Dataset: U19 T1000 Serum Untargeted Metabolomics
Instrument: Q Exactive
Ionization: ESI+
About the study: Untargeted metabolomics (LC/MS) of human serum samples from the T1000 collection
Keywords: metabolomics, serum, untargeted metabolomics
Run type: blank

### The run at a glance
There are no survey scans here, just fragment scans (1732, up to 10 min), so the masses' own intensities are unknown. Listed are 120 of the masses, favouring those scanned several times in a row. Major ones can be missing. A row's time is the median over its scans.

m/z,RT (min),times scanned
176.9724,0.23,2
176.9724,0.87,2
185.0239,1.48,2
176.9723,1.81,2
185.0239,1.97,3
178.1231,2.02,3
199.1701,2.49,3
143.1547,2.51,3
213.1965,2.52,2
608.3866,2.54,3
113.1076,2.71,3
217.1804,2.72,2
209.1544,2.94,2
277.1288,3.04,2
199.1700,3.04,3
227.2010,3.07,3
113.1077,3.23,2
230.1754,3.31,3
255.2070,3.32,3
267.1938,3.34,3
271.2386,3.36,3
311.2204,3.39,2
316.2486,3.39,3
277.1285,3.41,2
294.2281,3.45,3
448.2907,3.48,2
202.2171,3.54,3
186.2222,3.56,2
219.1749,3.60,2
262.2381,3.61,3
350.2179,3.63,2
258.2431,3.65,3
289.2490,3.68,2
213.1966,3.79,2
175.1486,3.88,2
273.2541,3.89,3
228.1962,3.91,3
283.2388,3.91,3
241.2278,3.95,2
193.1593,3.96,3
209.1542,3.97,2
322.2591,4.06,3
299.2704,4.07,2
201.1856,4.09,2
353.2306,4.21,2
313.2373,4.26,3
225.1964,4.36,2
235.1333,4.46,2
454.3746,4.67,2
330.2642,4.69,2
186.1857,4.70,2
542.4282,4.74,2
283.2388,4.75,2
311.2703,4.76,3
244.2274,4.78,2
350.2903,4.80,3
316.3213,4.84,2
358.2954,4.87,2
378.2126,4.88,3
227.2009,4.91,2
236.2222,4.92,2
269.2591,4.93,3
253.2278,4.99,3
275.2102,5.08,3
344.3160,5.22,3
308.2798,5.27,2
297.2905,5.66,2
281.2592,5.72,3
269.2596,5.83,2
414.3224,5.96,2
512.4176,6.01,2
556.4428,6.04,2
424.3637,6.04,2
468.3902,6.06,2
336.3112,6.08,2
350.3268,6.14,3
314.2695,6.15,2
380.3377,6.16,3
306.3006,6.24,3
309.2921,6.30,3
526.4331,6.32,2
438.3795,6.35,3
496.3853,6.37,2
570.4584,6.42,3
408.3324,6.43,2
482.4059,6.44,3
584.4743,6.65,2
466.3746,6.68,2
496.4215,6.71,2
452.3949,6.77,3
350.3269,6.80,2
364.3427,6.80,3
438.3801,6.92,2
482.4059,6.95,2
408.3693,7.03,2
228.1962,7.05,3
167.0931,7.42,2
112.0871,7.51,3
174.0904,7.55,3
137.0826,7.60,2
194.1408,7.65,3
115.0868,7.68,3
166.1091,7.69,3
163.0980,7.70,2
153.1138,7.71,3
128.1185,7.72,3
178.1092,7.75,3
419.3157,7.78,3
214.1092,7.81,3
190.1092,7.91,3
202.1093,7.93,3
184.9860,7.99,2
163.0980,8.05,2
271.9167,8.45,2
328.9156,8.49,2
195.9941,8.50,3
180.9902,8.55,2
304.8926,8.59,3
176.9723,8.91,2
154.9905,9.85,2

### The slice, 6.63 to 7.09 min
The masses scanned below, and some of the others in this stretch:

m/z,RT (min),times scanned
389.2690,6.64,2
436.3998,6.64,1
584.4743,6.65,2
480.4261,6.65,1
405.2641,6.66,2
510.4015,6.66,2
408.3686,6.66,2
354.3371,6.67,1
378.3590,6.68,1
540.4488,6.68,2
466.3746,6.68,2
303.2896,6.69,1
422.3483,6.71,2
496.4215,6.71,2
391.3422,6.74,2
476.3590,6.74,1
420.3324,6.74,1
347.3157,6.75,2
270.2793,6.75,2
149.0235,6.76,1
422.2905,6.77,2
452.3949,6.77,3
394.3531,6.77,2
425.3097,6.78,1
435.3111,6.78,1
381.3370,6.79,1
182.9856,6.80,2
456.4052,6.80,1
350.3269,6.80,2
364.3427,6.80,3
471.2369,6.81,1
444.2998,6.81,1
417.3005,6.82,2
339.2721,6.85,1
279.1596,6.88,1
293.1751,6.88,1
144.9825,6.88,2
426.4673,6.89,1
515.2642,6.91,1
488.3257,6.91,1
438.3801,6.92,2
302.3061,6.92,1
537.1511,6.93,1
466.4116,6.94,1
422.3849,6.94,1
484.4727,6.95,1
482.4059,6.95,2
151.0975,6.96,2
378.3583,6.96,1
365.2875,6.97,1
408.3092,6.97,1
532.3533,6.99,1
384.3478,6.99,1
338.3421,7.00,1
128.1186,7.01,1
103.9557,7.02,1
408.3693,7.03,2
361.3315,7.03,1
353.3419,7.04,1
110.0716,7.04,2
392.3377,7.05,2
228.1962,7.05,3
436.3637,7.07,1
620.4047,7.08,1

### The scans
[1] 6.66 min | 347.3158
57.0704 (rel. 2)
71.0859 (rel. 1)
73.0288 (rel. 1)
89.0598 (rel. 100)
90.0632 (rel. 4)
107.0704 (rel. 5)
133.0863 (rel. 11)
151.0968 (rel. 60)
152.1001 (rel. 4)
[M+H]+ of C20H42O4; probably 2-[2-(2-tetradecoxyethoxy)ethoxy]ethanol, CCCCCCCCCCCCCCOCCOCCOCCO or a near isomer. Confidence 0.74. Likely class: Organooxygen compounds.

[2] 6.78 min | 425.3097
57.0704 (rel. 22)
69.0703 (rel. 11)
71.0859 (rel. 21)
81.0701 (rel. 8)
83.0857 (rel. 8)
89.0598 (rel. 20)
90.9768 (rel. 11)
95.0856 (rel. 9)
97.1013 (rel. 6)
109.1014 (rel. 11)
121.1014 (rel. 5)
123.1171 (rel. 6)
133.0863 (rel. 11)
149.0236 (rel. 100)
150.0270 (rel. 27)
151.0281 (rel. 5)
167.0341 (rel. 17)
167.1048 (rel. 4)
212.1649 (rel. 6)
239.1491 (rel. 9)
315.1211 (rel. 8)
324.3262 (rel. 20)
By mass alone: 109.1014 C8H13+, 89.0598 C4H9O2+, 71.0859 C5H11+, 69.0703 C5H9+, 57.0704 C4H9+.

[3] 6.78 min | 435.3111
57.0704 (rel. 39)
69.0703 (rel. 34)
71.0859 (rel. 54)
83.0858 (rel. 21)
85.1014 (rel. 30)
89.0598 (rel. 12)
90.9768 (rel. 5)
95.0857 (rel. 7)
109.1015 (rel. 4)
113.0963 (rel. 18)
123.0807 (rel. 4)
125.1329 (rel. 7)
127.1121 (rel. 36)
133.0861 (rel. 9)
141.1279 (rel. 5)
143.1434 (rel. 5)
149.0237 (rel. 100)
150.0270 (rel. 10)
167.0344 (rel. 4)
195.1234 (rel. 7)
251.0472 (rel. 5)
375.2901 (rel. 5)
Ion formula probably C26H43O5+. Confidence 0.82.

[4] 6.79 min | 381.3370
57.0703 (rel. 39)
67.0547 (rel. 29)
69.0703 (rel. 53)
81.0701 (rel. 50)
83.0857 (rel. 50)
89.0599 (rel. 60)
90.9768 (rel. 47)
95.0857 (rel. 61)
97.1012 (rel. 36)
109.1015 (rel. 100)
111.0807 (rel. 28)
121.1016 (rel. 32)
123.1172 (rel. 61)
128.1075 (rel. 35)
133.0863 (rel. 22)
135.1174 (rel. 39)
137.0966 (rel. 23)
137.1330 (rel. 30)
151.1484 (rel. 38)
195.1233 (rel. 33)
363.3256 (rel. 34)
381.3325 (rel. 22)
The ion is C24H45O3+. Confidence 0.94.

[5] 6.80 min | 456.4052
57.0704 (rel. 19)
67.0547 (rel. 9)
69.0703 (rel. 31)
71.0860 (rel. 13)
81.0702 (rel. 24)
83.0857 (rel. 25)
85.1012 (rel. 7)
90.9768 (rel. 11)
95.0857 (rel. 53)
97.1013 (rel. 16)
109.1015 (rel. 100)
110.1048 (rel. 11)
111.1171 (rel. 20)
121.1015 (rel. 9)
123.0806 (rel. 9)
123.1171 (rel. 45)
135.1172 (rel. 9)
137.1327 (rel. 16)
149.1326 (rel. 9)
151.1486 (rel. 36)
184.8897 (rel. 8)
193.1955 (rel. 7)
The ion is C27H54NO4+. Confidence 0.99.

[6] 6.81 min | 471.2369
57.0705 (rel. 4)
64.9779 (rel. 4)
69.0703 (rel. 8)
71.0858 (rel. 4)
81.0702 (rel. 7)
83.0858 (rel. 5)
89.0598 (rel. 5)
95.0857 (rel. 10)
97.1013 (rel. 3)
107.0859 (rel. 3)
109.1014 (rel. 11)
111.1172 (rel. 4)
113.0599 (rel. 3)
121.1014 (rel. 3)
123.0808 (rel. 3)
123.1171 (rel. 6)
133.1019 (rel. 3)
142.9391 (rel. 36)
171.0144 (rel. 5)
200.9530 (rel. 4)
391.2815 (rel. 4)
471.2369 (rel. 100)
Precursor loses SO3 to 391.2815. By mass alone: 109.1014 C8H13+, 95.0857 C7H11+, 83.0858 C6H11+, 81.0702 C6H9+, 69.0703 C5H9+.

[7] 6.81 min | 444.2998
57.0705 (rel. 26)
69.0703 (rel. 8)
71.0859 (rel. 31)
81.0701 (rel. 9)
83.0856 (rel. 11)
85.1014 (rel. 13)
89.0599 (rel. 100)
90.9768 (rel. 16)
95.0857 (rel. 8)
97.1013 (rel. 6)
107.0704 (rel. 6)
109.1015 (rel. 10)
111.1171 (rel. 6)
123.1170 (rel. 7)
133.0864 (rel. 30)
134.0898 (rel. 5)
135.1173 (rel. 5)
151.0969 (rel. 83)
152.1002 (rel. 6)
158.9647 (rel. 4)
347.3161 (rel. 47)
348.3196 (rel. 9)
Tentatively 2-[2-(2-tetradecoxyethoxy)ethoxy]ethyl hydrogen sulfate, CCCCCCCCCCCCCCOCCOCCOCCOS(=O)(=O)O or a related isomer (C20H42O7S, [M+NH4]+). Confidence 0.69.

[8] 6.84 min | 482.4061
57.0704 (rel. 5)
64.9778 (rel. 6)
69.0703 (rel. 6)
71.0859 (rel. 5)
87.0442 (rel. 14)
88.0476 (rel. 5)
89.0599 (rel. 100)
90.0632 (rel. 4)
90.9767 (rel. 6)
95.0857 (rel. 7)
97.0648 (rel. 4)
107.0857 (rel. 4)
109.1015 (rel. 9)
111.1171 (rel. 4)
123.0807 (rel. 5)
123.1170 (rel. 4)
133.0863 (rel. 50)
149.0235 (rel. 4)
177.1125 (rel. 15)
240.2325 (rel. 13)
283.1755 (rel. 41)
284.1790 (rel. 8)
Likely formula C25H52O7 ([M+NH4]+, ion C25H56NO7+). Confidence 0.83.
Chance of each structure for C25H52O7 [M+NH4]+: CCCCCCCCCCCCCOCCOCCOCCOCCOCCOCCO, p=13%; CCCCCCCCCCCC(C)OCCOCCOCCOCCOCCOCCO (in silico), p=7%; none of these, p=80%

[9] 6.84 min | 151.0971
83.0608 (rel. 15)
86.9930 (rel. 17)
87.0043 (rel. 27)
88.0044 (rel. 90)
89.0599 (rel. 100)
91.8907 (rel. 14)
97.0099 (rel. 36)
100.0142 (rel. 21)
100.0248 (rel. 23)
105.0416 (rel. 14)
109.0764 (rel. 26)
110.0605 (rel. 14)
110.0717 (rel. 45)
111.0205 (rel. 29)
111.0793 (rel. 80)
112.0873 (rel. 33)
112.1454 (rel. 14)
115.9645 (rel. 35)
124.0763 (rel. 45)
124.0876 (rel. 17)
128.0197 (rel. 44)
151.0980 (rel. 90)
By mass alone: 124.0876 C6H10N3+, 112.0873 C5H10N3+, 110.0717 C5H8N3+, 109.0764 C6H9N2+, 89.0599 C4H9O2+.

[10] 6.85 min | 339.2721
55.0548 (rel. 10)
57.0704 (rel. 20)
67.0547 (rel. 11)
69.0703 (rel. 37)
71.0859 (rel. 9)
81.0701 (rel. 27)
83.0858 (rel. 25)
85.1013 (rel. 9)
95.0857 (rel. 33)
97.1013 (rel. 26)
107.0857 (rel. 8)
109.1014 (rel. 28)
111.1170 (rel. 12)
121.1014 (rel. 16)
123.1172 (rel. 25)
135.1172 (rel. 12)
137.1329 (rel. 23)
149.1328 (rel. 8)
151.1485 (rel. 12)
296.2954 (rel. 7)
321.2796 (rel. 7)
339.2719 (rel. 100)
By mass alone: 109.1014 C8H13+, 97.1013 C7H13+, 95.0857 C7H11+, 81.0701 C6H9+, 69.0703 C5H9+.

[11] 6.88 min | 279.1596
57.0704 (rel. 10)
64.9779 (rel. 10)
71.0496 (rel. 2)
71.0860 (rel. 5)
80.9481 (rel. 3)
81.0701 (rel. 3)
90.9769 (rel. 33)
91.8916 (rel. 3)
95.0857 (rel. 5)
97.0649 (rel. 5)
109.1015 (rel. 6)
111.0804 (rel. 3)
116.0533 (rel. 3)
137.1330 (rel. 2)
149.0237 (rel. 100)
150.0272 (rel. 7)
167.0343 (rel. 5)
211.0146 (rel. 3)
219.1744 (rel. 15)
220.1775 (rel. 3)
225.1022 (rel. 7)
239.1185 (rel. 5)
Likely formula C16H22O4 ([M+H]+, ion C16H23O4+). Confidence 0.74.
Chance of each structure for C16H22O4 [M+H]+: Octyl hydrogen phthalate, CCCCCCCCOC(=O)c1ccccc1C(=O)O, p=20%; MEHP, CCCCC(CC)COC(=O)c1ccccc1C(=O)O, p=11%; Diisobutyl phthalate, CC(C)COC(=O)c1ccccc1C(=O)OCC(C)C, p=9%; Dibutyl phthalate, CCCCOC(=O)c1ccccc1C(=O)OCCCC, p=6%; none of these, p=54%

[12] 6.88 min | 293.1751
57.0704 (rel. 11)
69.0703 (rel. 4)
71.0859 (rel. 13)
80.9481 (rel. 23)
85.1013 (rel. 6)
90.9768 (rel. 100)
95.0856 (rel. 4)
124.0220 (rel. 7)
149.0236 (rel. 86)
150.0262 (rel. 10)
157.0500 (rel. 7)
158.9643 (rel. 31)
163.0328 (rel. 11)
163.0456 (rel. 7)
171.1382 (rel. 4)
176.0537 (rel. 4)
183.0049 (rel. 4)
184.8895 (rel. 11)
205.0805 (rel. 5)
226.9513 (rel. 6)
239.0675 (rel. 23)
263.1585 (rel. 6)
Likely formula C17H24O4 ([M+H]+, ion C17H25O4+). Much of the strong signal is not assigned to this ion.

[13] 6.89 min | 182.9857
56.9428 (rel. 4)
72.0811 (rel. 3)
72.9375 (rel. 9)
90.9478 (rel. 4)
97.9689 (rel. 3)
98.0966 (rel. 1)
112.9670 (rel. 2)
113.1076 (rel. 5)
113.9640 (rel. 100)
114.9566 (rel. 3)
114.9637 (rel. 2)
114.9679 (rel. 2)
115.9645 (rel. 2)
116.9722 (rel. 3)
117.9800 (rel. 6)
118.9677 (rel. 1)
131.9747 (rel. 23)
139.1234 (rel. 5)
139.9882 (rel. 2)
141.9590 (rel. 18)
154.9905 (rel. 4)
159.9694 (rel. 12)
Likely inorganic or metal-containing ion. Confidence 0.80.

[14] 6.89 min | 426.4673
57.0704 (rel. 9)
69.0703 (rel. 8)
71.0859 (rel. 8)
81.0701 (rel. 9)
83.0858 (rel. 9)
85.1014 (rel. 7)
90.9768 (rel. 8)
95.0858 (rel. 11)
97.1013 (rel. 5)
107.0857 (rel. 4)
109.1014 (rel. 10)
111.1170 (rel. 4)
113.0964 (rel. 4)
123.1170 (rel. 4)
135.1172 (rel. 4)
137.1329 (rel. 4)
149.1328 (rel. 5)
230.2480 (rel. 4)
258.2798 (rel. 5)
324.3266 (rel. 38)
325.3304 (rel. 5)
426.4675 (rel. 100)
Ion formula probably C28H60NO+. The call may need more than this one scan. Confidence 0.52.

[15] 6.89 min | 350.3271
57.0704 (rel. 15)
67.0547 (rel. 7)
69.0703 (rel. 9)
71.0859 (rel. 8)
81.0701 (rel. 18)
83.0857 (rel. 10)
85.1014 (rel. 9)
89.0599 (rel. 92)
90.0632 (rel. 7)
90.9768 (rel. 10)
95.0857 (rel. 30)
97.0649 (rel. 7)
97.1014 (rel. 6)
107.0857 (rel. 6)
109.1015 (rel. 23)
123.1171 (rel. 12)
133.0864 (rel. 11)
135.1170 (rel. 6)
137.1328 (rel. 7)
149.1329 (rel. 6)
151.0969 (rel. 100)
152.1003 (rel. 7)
Tentatively 2-[2-(2-tridecoxyethoxy)ethoxy]ethanol, CCCCCCCCCCCCCOCCOCCOCCO or a related isomer (C19H40O4, [M+NH4]+). Confidence 0.51.
Chance of each structure for C19H40O4 [M+NH4]+: 2-[2-(2-tridecoxyethoxy)ethoxy]ethanol, CCCCCCCCCCCCCOCCOCCOCCO, p=38%; 2-[2-(2-tridecan-2-yloxyethoxy)ethoxy]ethanol, CCCCCCCCCCCC(C)OCCOCCOCCO, p=5%; 2-[2-[2-(11-methyldodecoxy)ethoxy]ethoxy]ethanol, CC(C)CCCCCCCCCCOCCOCCOCCO, p=4%; none of these, p=53%

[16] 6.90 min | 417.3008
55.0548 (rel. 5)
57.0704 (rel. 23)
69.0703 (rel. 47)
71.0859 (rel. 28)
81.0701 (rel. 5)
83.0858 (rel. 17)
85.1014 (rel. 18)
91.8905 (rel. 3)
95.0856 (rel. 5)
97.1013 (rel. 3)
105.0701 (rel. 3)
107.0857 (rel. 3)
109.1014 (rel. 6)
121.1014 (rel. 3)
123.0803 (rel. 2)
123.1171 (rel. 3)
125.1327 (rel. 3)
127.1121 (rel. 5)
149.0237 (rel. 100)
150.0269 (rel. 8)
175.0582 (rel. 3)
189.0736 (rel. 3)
Ion formula probably C26H41O4+. Confidence 0.57.

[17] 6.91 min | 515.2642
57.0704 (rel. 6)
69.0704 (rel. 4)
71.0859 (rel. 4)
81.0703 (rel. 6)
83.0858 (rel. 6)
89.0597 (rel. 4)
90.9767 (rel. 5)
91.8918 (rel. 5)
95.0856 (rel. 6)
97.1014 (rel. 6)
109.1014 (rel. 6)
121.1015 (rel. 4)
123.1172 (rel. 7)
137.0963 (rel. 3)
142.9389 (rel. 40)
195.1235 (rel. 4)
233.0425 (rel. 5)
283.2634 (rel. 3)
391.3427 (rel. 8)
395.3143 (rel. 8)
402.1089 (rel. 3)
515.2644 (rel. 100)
By mass alone: 109.1014 C8H13+, 97.1014 C7H13+, 95.0856 C7H11+, 81.0703 C6H9+, 57.0704 C4H9+.

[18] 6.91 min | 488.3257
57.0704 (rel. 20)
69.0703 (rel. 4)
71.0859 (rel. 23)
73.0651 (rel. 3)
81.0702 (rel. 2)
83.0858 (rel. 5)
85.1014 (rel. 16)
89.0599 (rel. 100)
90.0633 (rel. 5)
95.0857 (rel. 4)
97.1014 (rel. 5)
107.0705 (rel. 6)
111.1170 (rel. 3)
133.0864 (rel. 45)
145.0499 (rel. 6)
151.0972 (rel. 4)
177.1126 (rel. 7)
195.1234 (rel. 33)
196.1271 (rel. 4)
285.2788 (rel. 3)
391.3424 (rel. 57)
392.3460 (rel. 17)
Tentatively CCCCCCCCCCCCCCOCCOCCOCCOCCOS(=O)(=O)O or a related isomer (C22H46O8S, [M+NH4]+). Confidence 0.64.

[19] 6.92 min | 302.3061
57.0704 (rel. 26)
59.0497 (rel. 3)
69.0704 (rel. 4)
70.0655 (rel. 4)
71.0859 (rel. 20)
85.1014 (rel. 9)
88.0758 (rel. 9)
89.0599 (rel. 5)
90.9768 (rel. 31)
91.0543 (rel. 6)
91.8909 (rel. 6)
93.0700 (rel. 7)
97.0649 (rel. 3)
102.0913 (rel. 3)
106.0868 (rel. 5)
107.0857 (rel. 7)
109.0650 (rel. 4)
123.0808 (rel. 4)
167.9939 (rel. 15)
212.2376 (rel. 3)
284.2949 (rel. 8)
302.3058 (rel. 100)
The ion is C18H40NO2+. Confidence 1.00.

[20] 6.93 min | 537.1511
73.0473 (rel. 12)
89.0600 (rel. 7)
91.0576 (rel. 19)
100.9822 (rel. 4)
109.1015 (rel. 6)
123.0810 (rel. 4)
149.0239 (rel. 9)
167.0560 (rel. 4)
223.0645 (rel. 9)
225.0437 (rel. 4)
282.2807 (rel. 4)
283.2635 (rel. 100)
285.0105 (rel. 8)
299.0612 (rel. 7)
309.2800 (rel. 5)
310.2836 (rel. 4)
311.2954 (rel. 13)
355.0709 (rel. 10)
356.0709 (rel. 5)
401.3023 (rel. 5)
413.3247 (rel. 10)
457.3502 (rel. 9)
Likely siloxane background ion. A better scan would help confirm this. Confidence 0.93.

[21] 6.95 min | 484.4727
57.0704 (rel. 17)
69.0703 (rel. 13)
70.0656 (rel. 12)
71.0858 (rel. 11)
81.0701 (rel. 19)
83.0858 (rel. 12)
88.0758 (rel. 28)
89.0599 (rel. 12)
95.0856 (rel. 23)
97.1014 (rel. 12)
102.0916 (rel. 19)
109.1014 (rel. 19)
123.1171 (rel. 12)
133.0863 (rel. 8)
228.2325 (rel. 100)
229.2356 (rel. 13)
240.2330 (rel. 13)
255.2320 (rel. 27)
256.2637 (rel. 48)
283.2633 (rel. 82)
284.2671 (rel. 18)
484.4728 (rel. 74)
Ion formula probably C30H62NO3+. Confidence 0.75.

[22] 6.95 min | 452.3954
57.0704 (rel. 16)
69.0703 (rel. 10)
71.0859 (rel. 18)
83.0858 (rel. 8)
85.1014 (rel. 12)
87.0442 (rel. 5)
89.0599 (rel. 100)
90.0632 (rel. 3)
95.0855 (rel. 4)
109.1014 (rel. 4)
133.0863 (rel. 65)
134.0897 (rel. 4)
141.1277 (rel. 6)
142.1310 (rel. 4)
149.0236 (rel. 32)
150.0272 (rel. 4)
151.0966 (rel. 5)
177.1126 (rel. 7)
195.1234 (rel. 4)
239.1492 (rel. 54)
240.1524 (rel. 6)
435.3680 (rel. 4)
[M+NH4]+ of C24H50O6; probably CCCCCCCCCCCCCCOCCOCCOCCOCCOCCO or a near isomer. Confidence 0.72.

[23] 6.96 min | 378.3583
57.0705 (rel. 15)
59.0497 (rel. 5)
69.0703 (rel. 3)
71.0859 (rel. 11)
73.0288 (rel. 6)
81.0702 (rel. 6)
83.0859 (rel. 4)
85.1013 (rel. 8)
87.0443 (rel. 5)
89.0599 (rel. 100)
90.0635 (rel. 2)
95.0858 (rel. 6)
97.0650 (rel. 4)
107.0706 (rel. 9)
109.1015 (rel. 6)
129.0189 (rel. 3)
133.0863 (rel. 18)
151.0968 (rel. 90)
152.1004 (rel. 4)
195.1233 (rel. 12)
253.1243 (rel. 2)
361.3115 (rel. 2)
Tentatively 2-[2-(2-pentadecoxyethoxy)ethoxy]ethanol, CCCCCCCCCCCCCCCOCCOCCOCCO or a related isomer (C21H44O4, [M+NH4]+). Confidence 0.61. Likely class: Organooxygen compounds.

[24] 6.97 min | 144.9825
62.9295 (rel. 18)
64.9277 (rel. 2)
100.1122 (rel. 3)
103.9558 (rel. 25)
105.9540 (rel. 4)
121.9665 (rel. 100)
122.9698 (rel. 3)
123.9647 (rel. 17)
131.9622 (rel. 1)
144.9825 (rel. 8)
Likely inorganic or metal-containing ion. Confidence 0.80.

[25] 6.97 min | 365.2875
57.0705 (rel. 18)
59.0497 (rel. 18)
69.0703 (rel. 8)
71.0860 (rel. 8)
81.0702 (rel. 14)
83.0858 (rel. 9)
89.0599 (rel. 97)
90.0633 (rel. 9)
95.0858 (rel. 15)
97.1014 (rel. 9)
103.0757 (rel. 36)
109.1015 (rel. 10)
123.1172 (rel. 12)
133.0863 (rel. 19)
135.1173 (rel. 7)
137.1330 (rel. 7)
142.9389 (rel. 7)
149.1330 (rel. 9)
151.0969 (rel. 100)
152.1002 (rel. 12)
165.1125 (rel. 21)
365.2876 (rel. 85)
By mass alone: 165.1125 C7H17O4+, 151.0969 C6H15O4+, 133.0863 C6H13O3+, 103.0757 C5H11O2+, 89.0599 C4H9O2+.

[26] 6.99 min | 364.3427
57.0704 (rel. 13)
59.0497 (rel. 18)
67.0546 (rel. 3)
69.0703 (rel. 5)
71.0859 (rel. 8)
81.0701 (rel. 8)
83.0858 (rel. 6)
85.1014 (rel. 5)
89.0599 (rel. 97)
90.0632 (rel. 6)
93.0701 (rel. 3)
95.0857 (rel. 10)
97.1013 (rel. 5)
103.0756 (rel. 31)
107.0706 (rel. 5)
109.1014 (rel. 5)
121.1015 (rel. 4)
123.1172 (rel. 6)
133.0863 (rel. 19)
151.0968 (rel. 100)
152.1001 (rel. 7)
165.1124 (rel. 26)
This mass peaks at the same time as that of scan 1, and together they fit one molecule, C20H42O4, as [M+H]+ there and [M+NH4]+ here. So this ion is probably C20H46NO4+.
Chance of each structure for C20H42O4 [M+NH4]+: 2-[2-(2-tetradecoxyethoxy)ethoxy]ethanol, CCCCCCCCCCCCCCOCCOCCOCCO, p=44%; 2-[2-(2-tetradecan-2-yloxyethoxy)ethoxy]ethanol, CCCCCCCCCCCCC(C)OCCOCCOCCO, p=6%; none of these, p=50%

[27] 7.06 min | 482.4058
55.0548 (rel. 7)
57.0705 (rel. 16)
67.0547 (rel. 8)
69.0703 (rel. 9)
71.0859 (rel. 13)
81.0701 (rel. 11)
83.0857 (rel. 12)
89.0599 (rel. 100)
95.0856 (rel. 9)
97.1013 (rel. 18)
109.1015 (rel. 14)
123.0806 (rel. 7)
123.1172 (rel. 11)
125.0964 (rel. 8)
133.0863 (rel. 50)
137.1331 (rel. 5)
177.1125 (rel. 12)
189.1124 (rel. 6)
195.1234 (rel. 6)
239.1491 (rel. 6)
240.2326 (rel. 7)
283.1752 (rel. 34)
Likely formula C25H52O7 ([M+NH4]+, ion C25H56NO7+). Confidence 0.82.
Chance of each structure for C25H52O7 [M+NH4]+: CCCCCCCCCCCCCOCCOCCOCCOCCOCCOCCO, p=13%; CCCCCCCCCCCC(C)OCCOCCOCCOCCOCCOCCO (in silico), p=7%; none of these, p=80%

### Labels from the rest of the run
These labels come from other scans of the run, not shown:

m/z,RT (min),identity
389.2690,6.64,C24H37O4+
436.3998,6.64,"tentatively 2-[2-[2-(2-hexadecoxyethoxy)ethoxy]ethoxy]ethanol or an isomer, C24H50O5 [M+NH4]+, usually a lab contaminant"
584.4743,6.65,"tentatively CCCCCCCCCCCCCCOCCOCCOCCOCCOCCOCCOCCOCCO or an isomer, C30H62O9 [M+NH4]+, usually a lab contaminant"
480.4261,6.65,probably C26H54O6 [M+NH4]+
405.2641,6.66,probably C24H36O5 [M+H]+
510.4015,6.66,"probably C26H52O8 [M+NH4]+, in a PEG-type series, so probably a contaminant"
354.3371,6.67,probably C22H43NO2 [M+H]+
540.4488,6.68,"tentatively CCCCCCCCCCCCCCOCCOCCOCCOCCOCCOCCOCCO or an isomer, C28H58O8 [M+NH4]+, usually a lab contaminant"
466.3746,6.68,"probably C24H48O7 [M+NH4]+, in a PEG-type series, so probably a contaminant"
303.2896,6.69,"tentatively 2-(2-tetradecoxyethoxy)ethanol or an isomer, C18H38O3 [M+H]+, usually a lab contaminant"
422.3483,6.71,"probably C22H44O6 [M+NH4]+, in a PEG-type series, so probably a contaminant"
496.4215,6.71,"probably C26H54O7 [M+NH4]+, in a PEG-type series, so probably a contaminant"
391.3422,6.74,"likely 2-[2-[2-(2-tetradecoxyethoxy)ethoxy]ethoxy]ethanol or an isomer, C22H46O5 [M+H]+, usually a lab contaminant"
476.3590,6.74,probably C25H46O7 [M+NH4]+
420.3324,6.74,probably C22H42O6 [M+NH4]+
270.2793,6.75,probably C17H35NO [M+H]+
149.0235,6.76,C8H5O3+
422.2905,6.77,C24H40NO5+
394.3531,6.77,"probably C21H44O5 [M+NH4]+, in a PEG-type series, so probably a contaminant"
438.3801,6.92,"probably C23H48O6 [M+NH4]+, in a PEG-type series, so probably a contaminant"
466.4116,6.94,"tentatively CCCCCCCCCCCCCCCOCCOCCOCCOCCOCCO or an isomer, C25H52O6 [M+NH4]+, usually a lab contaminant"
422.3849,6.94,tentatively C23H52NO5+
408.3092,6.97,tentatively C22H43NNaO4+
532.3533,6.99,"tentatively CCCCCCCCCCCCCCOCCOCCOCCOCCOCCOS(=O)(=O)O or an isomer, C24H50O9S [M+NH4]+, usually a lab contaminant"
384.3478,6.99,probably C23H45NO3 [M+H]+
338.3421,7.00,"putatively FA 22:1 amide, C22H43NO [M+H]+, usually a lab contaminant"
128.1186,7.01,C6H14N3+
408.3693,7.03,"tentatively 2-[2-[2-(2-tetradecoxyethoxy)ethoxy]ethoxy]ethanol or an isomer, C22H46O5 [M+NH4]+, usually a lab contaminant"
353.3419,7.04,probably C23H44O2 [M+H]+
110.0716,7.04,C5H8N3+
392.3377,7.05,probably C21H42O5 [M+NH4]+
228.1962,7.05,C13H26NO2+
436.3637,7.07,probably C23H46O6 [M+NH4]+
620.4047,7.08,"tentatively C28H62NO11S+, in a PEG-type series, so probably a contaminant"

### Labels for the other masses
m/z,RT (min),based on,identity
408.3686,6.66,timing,"probably [M+NH4]+ of the molecule that gives 391.3422 (C22H46O5), usually a lab contaminant"
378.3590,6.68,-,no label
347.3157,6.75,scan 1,"likely 2-[2-(2-tetradecoxyethoxy)ethoxy]ethanol or an isomer, C20H42O4 [M+H]+, usually a lab contaminant"
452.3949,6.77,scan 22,"likely CCCCCCCCCCCCCCOCCOCCOCCOCCOCCO or an isomer, C24H50O6 [M+NH4]+, usually a lab contaminant"
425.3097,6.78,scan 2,no label
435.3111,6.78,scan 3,tentatively C26H43O5+
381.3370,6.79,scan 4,C24H45O3+
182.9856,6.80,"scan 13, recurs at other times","probably an inorganic or metal-containing ion (perhaps background, or a peak's tail)"
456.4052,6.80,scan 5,C27H54NO4+
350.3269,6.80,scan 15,"tentatively 2-[2-(2-tridecoxyethoxy)ethoxy]ethanol or an isomer, C19H40O4 [M+NH4]+, usually a lab contaminant"
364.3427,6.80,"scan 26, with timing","probably [M+NH4]+ of the molecule that gives 347.3157 (likely 2-[2-(2-tetradecoxyethoxy)ethoxy]ethanol or an isomer), usually a lab contaminant"
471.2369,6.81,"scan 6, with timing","probably [M+2Na-H]+ of the molecule that gives 444.2998 (C20H42O7S), usually a lab contaminant"
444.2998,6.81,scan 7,"tentatively 2-[2-(2-tetradecoxyethoxy)ethoxy]ethyl hydrogen sulfate or an isomer, C20H42O7S [M+NH4]+, usually a lab contaminant"
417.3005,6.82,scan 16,tentatively C26H41O4+
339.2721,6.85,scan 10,no label
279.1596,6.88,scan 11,probably C16H22O4 [M+H]+
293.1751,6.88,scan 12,probably C17H24O4 [M+H]+ (the spectrum may be mixed)
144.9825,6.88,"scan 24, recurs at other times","probably an inorganic or metal-containing ion (perhaps background, or a peak's tail)"
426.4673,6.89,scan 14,tentatively C28H60NO+
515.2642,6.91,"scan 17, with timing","probably [M+2Na-H]+ of the molecule that gives 488.3257 (tentatively CCCCCCCCCCCCCCOCCOCCOCCOCCOS(=O)(=O)O or an isomer), usually a lab contaminant"
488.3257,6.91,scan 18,"tentatively CCCCCCCCCCCCCCOCCOCCOCCOCCOS(=O)(=O)O or an isomer, C22H46O8S [M+NH4]+, usually a lab contaminant"
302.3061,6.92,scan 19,C18H40NO2+
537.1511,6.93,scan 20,probably a siloxane background ion
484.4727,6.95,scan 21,tentatively C30H62NO3+
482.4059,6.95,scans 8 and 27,"probably C25H52O7 [M+NH4]+, in a PEG-type series, so probably a contaminant"
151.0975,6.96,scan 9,no label
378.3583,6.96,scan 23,"tentatively 2-[2-(2-pentadecoxyethoxy)ethoxy]ethanol or an isomer, C21H44O4 [M+NH4]+, usually a lab contaminant"
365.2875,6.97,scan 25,no label
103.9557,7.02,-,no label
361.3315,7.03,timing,"probably [M+H]+ of the molecule that gives 378.3583 (tentatively 2-[2-(2-pentadecoxyethoxy)ethoxy]ethanol or an isomer), usually a lab contaminant"

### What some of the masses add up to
- At 6.74 min, 2 masses probably come from one molecule, likely 2-[2-[2-(2-tetradecoxyethoxy)ethoxy]ethoxy]ethanol or an isomer (C22H46O5), usually a lab contaminant: 391.3422 [M+H]+ and 408.3686 [M+NH4]+.
- At 6.75 min, 2 masses probably come from one molecule, likely 2-[2-(2-tetradecoxyethoxy)ethoxy]ethanol or an isomer (C20H42O4), usually a lab contaminant: 347.3157 [M+H]+ and 364.3427 [M+NH4]+.
- At 6.81 min, 2 masses probably come from one molecule, tentatively 2-[2-(2-tetradecoxyethoxy)ethoxy]ethyl hydrogen sulfate or an isomer (C20H42O7S), usually a lab contaminant: 444.2998 [M+NH4]+ and 471.2369 [M+2Na-H]+.
- At 6.91 min, 2 masses probably come from one molecule, tentatively CCCCCCCCCCCCCCOCCOCCOCCOCCOS(=O)(=O)O or an isomer (C22H46O8S), usually a lab contaminant: 488.3257 [M+NH4]+ and 515.2642 [M+2Na-H]+.
- At 6.96 min, 2 masses probably come from one molecule, tentatively 2-[2-(2-pentadecoxyethoxy)ethoxy]ethanol or an isomer (C21H44O4), usually a lab contaminant: 378.3583 [M+NH4]+ and 361.3315 [M+H]+.